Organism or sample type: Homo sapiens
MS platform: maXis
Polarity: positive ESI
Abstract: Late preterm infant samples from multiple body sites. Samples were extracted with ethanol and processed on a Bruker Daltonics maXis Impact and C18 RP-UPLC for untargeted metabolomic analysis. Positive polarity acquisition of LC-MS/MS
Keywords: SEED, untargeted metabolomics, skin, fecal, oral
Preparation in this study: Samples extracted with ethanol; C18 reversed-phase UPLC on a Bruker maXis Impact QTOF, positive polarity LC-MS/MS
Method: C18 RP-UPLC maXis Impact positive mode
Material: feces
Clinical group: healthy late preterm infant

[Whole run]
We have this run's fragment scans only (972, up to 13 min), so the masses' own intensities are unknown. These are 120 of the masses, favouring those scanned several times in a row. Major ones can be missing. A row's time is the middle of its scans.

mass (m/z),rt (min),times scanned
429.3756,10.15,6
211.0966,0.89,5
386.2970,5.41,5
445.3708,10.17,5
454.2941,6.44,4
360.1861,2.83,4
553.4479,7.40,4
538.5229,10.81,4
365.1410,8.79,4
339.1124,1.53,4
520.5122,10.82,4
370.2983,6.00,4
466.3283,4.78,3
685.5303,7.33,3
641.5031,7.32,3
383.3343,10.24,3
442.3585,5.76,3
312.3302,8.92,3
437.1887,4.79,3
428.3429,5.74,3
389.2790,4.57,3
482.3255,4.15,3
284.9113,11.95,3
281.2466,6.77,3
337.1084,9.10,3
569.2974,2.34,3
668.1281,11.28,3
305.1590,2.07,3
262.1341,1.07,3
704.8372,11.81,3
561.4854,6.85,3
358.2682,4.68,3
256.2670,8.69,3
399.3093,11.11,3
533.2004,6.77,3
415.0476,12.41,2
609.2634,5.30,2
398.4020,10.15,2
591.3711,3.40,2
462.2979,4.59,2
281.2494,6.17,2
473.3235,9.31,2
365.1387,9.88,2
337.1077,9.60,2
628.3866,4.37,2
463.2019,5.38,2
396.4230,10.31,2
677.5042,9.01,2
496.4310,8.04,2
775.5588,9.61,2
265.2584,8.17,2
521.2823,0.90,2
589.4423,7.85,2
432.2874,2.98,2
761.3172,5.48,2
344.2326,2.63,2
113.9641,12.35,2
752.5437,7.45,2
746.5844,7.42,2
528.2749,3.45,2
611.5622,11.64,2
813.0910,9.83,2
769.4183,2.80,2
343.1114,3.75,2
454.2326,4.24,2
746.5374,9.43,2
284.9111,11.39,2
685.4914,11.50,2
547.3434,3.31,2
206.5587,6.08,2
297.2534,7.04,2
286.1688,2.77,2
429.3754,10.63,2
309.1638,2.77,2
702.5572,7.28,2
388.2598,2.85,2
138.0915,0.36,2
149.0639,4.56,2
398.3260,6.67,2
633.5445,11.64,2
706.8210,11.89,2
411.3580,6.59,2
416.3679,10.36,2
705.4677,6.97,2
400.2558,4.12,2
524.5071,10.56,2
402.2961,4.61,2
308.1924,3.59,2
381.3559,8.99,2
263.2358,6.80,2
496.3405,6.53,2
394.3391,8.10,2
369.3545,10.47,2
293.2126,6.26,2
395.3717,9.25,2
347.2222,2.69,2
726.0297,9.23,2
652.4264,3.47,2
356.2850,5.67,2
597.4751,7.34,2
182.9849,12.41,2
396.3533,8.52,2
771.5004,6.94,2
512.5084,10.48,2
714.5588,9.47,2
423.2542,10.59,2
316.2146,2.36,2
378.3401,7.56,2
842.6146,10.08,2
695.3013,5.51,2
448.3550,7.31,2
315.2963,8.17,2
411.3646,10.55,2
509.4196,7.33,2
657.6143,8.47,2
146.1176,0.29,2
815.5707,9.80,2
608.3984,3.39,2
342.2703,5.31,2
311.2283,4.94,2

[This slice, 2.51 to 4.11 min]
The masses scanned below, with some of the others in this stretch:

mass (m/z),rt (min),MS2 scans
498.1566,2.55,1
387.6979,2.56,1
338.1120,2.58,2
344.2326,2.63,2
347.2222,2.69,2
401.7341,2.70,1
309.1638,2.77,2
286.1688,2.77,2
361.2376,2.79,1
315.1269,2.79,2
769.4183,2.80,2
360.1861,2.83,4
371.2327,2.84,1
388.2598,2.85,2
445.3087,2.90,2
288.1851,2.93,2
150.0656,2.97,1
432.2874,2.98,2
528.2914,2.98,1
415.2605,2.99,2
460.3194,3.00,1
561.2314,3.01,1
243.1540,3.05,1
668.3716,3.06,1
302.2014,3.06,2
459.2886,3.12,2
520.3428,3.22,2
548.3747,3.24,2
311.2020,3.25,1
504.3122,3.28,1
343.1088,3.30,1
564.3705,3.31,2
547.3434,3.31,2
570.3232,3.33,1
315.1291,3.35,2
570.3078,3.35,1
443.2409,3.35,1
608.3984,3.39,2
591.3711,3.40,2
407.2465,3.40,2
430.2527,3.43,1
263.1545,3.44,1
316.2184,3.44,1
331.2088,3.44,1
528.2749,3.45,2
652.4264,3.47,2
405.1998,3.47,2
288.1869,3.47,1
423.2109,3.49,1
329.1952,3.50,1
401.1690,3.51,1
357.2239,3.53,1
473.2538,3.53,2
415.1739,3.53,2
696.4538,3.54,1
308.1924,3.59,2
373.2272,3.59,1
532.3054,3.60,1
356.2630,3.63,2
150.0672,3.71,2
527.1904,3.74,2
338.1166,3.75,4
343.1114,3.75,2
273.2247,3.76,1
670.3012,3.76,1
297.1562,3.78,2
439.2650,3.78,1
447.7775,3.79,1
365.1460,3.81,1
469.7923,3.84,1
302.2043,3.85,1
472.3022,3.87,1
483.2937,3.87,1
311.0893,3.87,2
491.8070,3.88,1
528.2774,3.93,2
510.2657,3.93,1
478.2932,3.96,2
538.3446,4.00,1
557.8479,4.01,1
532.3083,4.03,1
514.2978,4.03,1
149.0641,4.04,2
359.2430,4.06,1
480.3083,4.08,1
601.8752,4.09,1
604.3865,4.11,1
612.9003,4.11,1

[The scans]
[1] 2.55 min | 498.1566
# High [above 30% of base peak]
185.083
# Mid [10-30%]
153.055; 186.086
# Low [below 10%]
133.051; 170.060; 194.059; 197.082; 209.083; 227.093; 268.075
Ion formula probably C19H29N3NaO9S+. This ion alone may not settle the call.
Peak assignments: 209.083 C11H13O4+ | 197.082 C10H13O4+ | 185.083 C9H13O4+ | 153.055 C8H9O3+ | 133.051 C5H9O4+

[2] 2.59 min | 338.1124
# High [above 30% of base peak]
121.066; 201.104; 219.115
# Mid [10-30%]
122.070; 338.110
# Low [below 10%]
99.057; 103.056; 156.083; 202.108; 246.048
By mass alone: 99.057 C4H7N2O+. Ranked ion formulas (unconfirmed): C11H21N3O7P+ 0.15.

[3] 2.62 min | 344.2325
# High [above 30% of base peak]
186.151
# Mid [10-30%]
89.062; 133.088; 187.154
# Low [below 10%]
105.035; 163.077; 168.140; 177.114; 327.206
Ion formula probably C14H34NO8+.
Peak assignments: 186.151 C10H20NO2+ | 177.114 C8H17O4+ | 163.077 C10H11O2+ | 133.088 C6H13O3+ | 105.035 C7H5O+ | 89.062 C4H9O2+

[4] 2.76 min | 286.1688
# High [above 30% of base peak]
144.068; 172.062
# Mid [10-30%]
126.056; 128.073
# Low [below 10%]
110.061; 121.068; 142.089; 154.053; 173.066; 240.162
C14H24NO5+; most likely C14H23NO5 as [M+H]+. No structure assigned.
Peak assignments: 240.162 C13H22NO3+ | 172.062 C7H10NO4+ | 154.053 C7H8NO3+ | 144.068 C6H10NO3+ | 142.089 C7H12NO2+ | 126.056 C6H8NO2+ | 110.061 C6H8NO+

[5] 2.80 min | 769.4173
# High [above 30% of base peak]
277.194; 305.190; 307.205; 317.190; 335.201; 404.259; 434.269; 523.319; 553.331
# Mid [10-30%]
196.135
No confident match or formula.

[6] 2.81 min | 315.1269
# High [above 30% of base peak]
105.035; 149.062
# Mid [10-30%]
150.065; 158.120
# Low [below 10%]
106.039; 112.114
Likely Diethylene glycol dibenzoate, O=C(OCCOCCOC(=O)c1ccccc1)c1ccccc1 or a close isomer (C18H18O5, [M+H]+).
Possible structures for C18H18O5 [M+H]+ (probability): Diethylene glycol dibenzoate, O=C(OCCOCCOC(=O)c1ccccc1)c1ccccc1 (48%) | something else (52%)
Peak assignments: 149.062 C9H9O2+ | 105.035 C7H5O+

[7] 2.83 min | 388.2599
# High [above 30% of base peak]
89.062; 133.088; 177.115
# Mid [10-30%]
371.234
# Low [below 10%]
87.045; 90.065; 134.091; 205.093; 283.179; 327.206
C16H34O9, seen as [M+NH4]+; assigned to Octaethylene glycol, OCCOCCOCCOCCOCCOCCOCCOCCO. Class: Organooxygen compounds.
Possible structures for C16H34O9 [M+NH4]+ (probability): Octaethylene glycol, OCCOCCOCCOCCOCCOCCOCCOCCO (93%) | something else (7%)
Peak assignments: 327.206 C14H31O8+ | 177.115 C8H17O4+ | 133.088 C6H13O3+ | 89.062 C4H9O2+

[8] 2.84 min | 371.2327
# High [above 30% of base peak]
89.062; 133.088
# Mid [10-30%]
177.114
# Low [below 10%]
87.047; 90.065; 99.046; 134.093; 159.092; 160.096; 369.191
Appears at about the same time as scan 7, and the two masses fit one molecule, C16H34O9, as [M+NH4]+ there and [M+H]+ here. Likely Octaethylene glycol, OCCOCCOCCOCCOCCOCCOCCOCCO (C16H34O9, [M+H]+).
Possible structures for C16H34O9 [M+H]+ (probability): Octaethylene glycol, OCCOCCOCCOCCOCCOCCOCCOCCO (90%) | something else (10%)
Peak assignments: 177.114 C8H17O4+ | 133.088 C6H13O3+ | 99.046 C5H7O2+ | 89.062 C4H9O2+

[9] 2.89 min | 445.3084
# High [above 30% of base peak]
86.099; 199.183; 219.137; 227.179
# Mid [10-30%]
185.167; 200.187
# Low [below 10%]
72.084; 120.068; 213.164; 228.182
C21H41N4O6+; most likely C21H40N4O6 as [M+H]+. No structure assigned. This scan alone may not settle the call.
Peak assignments: 213.164 C16H21+ | 199.183 C11H23N2O+ | 185.167 C10H21N2O+ | 86.099 C5H12N+

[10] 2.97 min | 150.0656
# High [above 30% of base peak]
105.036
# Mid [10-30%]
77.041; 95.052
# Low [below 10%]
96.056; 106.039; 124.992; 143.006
Ion formula probably C7H8N3O+. This scan alone may not settle the call. Much of the strong signal is not assigned to this ion.

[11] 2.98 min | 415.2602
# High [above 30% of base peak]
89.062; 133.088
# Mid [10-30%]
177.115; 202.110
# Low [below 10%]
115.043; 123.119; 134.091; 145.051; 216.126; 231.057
Likely Nonaethylene glycol, OCCOCCOCCOCCOCCOCCOCCOCCOCCO (C18H38O10, [M+H]+).
Possible structures for C18H38O10 [M+H]+ (probability): Nonaethylene glycol, OCCOCCOCCOCCOCCOCCOCCOCCOCCO (82%) | something else (18%)
Peak assignments: 177.115 C8H17O4+ | 145.051 C6H9O4+ | 133.088 C6H13O3+ | 123.119 C9H15+ | 89.062 C4H9O2+

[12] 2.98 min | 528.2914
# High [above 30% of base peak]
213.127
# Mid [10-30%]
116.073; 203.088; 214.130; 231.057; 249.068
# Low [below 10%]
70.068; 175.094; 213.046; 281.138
C24H42N5O6S+; most likely C24H41N5O6S as [M+H]+. No structure assigned. Class: Polypeptides.
Possible structures for C24H41N5O6S [M+H]+ (probability): CCC(C)C(NC(=O)C(CCSC)NC(=O)C(C)N)C(=O)N1CCCC1C(=O)N1CCCC1C(=O)O (in silico) (7%) | CSCCC(NC(=O)C(C)N)C(=O)NC(CC(C)C)C(=O)N1CCCC1C(=O)N1CCCC1C(=O)O (in silico) (5%) | something else (88%)

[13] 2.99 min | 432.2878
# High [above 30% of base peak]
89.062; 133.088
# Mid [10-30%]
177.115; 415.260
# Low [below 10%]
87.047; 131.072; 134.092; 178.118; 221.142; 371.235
Appears at about the same time as scan 11, and together they fit one molecule, C18H38O10, as [M+H]+ there and [M+NH4]+ here. Without that clue: Ion formula probably C24H38N3O4+. This scan alone may not settle the call.
Peak assignments: 415.260 C24H35N2O4+

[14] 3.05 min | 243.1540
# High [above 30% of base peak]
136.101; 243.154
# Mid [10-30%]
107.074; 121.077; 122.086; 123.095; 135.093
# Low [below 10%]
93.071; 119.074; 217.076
Ranked ion formulas (unconfirmed): C12H23N2OS+ 0.54. The first would be C12H22N2OS as [M+H]+. Under C12H23N2OS+: fragment formulas: 135.093 C8H11N2+, 121.077 C7H9N2+, 93.071 C7H9+.

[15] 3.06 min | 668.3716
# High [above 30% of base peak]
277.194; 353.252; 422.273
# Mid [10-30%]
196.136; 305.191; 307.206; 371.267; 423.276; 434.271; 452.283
Ranked ion formulas (unconfirmed): C40H50N3O6+ 0.13.

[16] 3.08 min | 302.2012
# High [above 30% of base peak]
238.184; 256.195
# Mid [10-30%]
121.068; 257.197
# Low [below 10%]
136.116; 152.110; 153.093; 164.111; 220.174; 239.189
Neutral losses: CH2O2 to 256.195, CH2O2 + H2O to 238.184.

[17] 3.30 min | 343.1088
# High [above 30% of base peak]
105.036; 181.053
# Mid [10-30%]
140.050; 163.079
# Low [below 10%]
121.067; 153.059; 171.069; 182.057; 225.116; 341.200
Ranked ion formulas (unconfirmed): C18H16FN2O4+ 0.73. The first would be C18H15FN2O4 as [M+H]+.

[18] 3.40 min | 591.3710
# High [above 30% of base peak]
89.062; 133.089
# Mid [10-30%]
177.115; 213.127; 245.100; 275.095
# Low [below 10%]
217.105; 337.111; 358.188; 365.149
By mass alone: 89.062 C4H9O2+. Commonly read as 89.062 (polyethylene glycol unit), though other structures fit.

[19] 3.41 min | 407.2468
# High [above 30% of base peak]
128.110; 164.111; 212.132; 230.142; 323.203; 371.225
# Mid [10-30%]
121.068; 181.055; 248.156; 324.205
Neutral losses: 2 H2O to 371.225.

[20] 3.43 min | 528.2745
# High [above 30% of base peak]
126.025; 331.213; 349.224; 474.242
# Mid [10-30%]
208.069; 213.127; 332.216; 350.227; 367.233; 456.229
Neutral losses: 3 H2O to 474.242.

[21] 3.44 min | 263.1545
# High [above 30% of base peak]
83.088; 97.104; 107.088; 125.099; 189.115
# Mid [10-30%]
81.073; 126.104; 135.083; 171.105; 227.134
Neutral losses: 2 H2O to 227.134. By mass alone: 107.088 C8H11+.

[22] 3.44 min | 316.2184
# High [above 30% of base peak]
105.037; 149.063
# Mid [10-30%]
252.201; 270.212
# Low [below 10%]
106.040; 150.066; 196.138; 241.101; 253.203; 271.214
Neutral losses: CH2O2 to 270.212, CH2O2 + H2O to 252.201.

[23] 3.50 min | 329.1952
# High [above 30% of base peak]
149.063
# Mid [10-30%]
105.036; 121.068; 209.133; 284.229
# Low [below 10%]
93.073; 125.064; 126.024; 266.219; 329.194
Ion formula probably C17H29O6+. This ion alone may not settle the call. Much of the strong signal is not assigned to this ion.

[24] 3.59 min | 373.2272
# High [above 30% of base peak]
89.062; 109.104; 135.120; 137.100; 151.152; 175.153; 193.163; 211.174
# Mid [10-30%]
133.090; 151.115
Ion formula probably C19H33O7+. This scan alone may not settle the call. Much of the strong signal is not assigned to this ion.

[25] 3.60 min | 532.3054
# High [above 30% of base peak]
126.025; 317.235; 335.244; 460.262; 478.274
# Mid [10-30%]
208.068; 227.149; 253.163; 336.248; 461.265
Neutral losses: 3 H2O to 478.274.

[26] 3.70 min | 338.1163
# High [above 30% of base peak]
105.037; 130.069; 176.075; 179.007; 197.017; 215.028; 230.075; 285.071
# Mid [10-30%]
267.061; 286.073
Ranked ion formulas (unconfirmed): C15H20N3O4S+ 0.39.

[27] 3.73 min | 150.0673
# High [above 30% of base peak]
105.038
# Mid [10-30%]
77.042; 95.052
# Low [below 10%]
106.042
C7H8N3O+; most likely C7H7N3O as [M+H]+. No structure assigned. Much of the strong signal is not assigned to this ion.

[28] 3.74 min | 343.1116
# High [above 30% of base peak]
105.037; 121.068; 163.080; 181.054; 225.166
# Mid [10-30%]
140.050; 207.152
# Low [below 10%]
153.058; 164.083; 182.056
Ranked ion formulas (unconfirmed): C18H19N2O3S+ 0.54. The first would be C18H18N2O3S as [M+H]+. Under C18H19N2O3S+: assigned ions: 140.050 C10H6N+, 105.037 C4H9OS+.

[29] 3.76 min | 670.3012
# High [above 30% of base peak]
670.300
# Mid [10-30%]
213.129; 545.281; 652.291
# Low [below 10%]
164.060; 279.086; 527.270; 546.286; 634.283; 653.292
Neutral losses: H2O to 652.291, 2 H2O to 634.283. Ranked ion formulas (unconfirmed): C32H49NO12P+ 0.82. The first would be C32H48NO12P as [M+H]+. Under C32H49NO12P+: assigned ions: 652.291 C32H47NO11P+, 213.129 C15H17O+.

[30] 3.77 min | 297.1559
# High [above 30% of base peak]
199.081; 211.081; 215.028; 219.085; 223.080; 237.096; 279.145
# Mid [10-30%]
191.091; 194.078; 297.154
Reads as metal adduct ion.

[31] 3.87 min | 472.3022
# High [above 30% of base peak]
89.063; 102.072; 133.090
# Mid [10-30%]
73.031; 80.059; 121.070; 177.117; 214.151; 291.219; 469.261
Not annotated.

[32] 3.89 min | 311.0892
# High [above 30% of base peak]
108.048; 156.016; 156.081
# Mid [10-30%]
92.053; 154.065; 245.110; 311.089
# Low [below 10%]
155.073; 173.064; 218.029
Ranked ion formulas (unconfirmed): C14H19N2O2S2+ 0.25.

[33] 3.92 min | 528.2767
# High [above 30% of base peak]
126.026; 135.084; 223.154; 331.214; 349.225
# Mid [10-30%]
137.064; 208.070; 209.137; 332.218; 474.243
Neutral losses: 3 H2O to 474.243.

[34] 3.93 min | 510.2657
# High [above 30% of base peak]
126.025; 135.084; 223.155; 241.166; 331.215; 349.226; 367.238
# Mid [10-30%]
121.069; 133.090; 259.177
Ranked ion formulas (unconfirmed): C25H40N3O6S+ 0.16.

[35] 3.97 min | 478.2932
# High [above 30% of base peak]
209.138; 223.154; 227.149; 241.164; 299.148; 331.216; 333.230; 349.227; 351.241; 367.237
No confident match or formula.

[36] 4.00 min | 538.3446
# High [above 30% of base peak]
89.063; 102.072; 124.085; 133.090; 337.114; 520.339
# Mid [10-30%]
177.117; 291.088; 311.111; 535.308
Neutral losses: H2O to 520.339.

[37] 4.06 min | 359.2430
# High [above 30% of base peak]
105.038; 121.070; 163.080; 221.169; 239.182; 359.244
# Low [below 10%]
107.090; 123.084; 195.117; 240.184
Unassigned.

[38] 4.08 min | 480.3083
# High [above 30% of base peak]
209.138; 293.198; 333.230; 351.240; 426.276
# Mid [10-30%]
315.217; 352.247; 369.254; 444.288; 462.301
Neutral losses: H2O to 462.301, 2 H2O to 444.288, 3 H2O to 426.276.

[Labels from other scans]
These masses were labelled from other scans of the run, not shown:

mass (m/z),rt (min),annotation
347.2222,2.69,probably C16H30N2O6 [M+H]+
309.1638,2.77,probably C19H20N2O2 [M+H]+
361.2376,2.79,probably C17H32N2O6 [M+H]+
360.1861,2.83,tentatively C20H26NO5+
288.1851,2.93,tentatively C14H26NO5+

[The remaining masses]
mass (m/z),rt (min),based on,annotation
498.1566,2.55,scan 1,tentatively C19H29N3NaO9S+
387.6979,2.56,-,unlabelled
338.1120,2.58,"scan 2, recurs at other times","unlabelled (perhaps background, or a peak's tail)"
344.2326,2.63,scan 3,tentatively C14H34NO8+
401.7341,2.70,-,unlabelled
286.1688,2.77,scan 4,probably C14H23NO5 [M+H]+
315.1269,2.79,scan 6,"likely Diethylene glycol dibenzoate or an isomer, C18H18O5 [M+H]+, usually a lab contaminant"
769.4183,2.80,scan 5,unlabelled
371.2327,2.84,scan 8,"likely Octaethylene glycol, C16H34O9 [M+H]+, usually a lab contaminant"
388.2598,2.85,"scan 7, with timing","probably [M+NH4]+ of the molecule that gives 371.2327 (likely Octaethylene glycol), usually a lab contaminant"
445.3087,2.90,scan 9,probably C21H40N4O6 [M+H]+
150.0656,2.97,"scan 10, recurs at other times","tentatively C7H8N3O+ (the spectrum may be mixed) (perhaps background, or a peak's tail)"
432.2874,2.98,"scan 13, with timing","tentatively C24H38N3O4+, though it may just be [M+NH4]+ of the molecule that gives 415.2605 (likely Nonaethylene glycol), usually a lab contaminant"
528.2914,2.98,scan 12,probably C24H41N5O6S [M+H]+
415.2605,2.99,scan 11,"likely Nonaethylene glycol, C18H38O10 [M+H]+, usually a lab contaminant"
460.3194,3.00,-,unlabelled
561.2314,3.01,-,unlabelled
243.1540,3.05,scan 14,unlabelled
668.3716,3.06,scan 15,unlabelled
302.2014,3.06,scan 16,unlabelled
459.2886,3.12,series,"probably a PEG-type polymer or detergent, in a series 44.026 Da apart in neutral mass"
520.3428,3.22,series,"probably a PEG-type polymer or detergent, in a series 44.026 Da apart in neutral mass"
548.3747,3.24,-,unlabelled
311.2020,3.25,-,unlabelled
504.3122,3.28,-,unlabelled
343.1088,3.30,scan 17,unlabelled
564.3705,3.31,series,"probably a PEG-type polymer or detergent, in a series 44.026 Da apart in neutral mass"
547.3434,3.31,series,"probably a PEG-type polymer or detergent, in a series 44.026 Da apart in neutral mass"
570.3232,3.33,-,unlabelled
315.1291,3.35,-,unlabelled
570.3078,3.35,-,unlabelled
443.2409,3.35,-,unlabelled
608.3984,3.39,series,"probably a PEG-type polymer or detergent, in a series 44.026 Da apart in neutral mass"
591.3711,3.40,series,"probably a PEG-type polymer or detergent, in a series 44.026 Da apart in neutral mass"
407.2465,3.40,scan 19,unlabelled
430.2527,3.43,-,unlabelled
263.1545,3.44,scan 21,unlabelled
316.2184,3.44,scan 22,unlabelled
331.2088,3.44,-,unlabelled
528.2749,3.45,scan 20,unlabelled
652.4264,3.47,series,"probably a PEG-type polymer or detergent, in a series 44.026 Da apart in neutral mass"
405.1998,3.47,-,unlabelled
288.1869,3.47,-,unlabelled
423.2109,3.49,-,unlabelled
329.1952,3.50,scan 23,tentatively C17H29O6+ (the spectrum may be mixed)
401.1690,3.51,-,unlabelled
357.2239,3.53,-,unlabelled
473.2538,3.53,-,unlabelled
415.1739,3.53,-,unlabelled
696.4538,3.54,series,"probably a PEG-type polymer or detergent, in a series 44.026 Da apart in neutral mass"
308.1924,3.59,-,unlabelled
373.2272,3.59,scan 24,tentatively C19H33O7+ (the spectrum may be mixed)
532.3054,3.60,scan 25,unlabelled
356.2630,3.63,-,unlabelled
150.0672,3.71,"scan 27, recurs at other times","probably C7H7N3O [M+H]+ (the spectrum may be mixed) (perhaps background, or a peak's tail)"
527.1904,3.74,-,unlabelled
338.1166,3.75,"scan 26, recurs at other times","unlabelled (perhaps background, or a peak's tail)"
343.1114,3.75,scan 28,unlabelled
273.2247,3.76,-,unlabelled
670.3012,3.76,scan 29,unlabelled
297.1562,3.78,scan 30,probably a metal adduct ion
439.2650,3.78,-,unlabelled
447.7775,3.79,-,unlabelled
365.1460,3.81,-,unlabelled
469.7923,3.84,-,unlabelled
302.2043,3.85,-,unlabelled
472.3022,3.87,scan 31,unlabelled
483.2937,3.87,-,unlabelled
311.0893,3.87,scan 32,unlabelled
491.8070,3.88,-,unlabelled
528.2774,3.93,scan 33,unlabelled
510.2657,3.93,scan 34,unlabelled
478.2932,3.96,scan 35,unlabelled
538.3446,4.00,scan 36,unlabelled
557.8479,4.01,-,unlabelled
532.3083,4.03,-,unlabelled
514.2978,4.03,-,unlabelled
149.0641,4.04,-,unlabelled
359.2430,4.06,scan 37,unlabelled
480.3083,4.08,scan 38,unlabelled
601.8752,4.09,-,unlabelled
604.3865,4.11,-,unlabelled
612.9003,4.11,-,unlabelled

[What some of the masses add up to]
- At 2.84 min, 2 masses probably come from one molecule, likely Octaethylene glycol (C16H34O9), usually a lab contaminant: 371.2327 [M+H]+ and 388.2598 [M+NH4]+.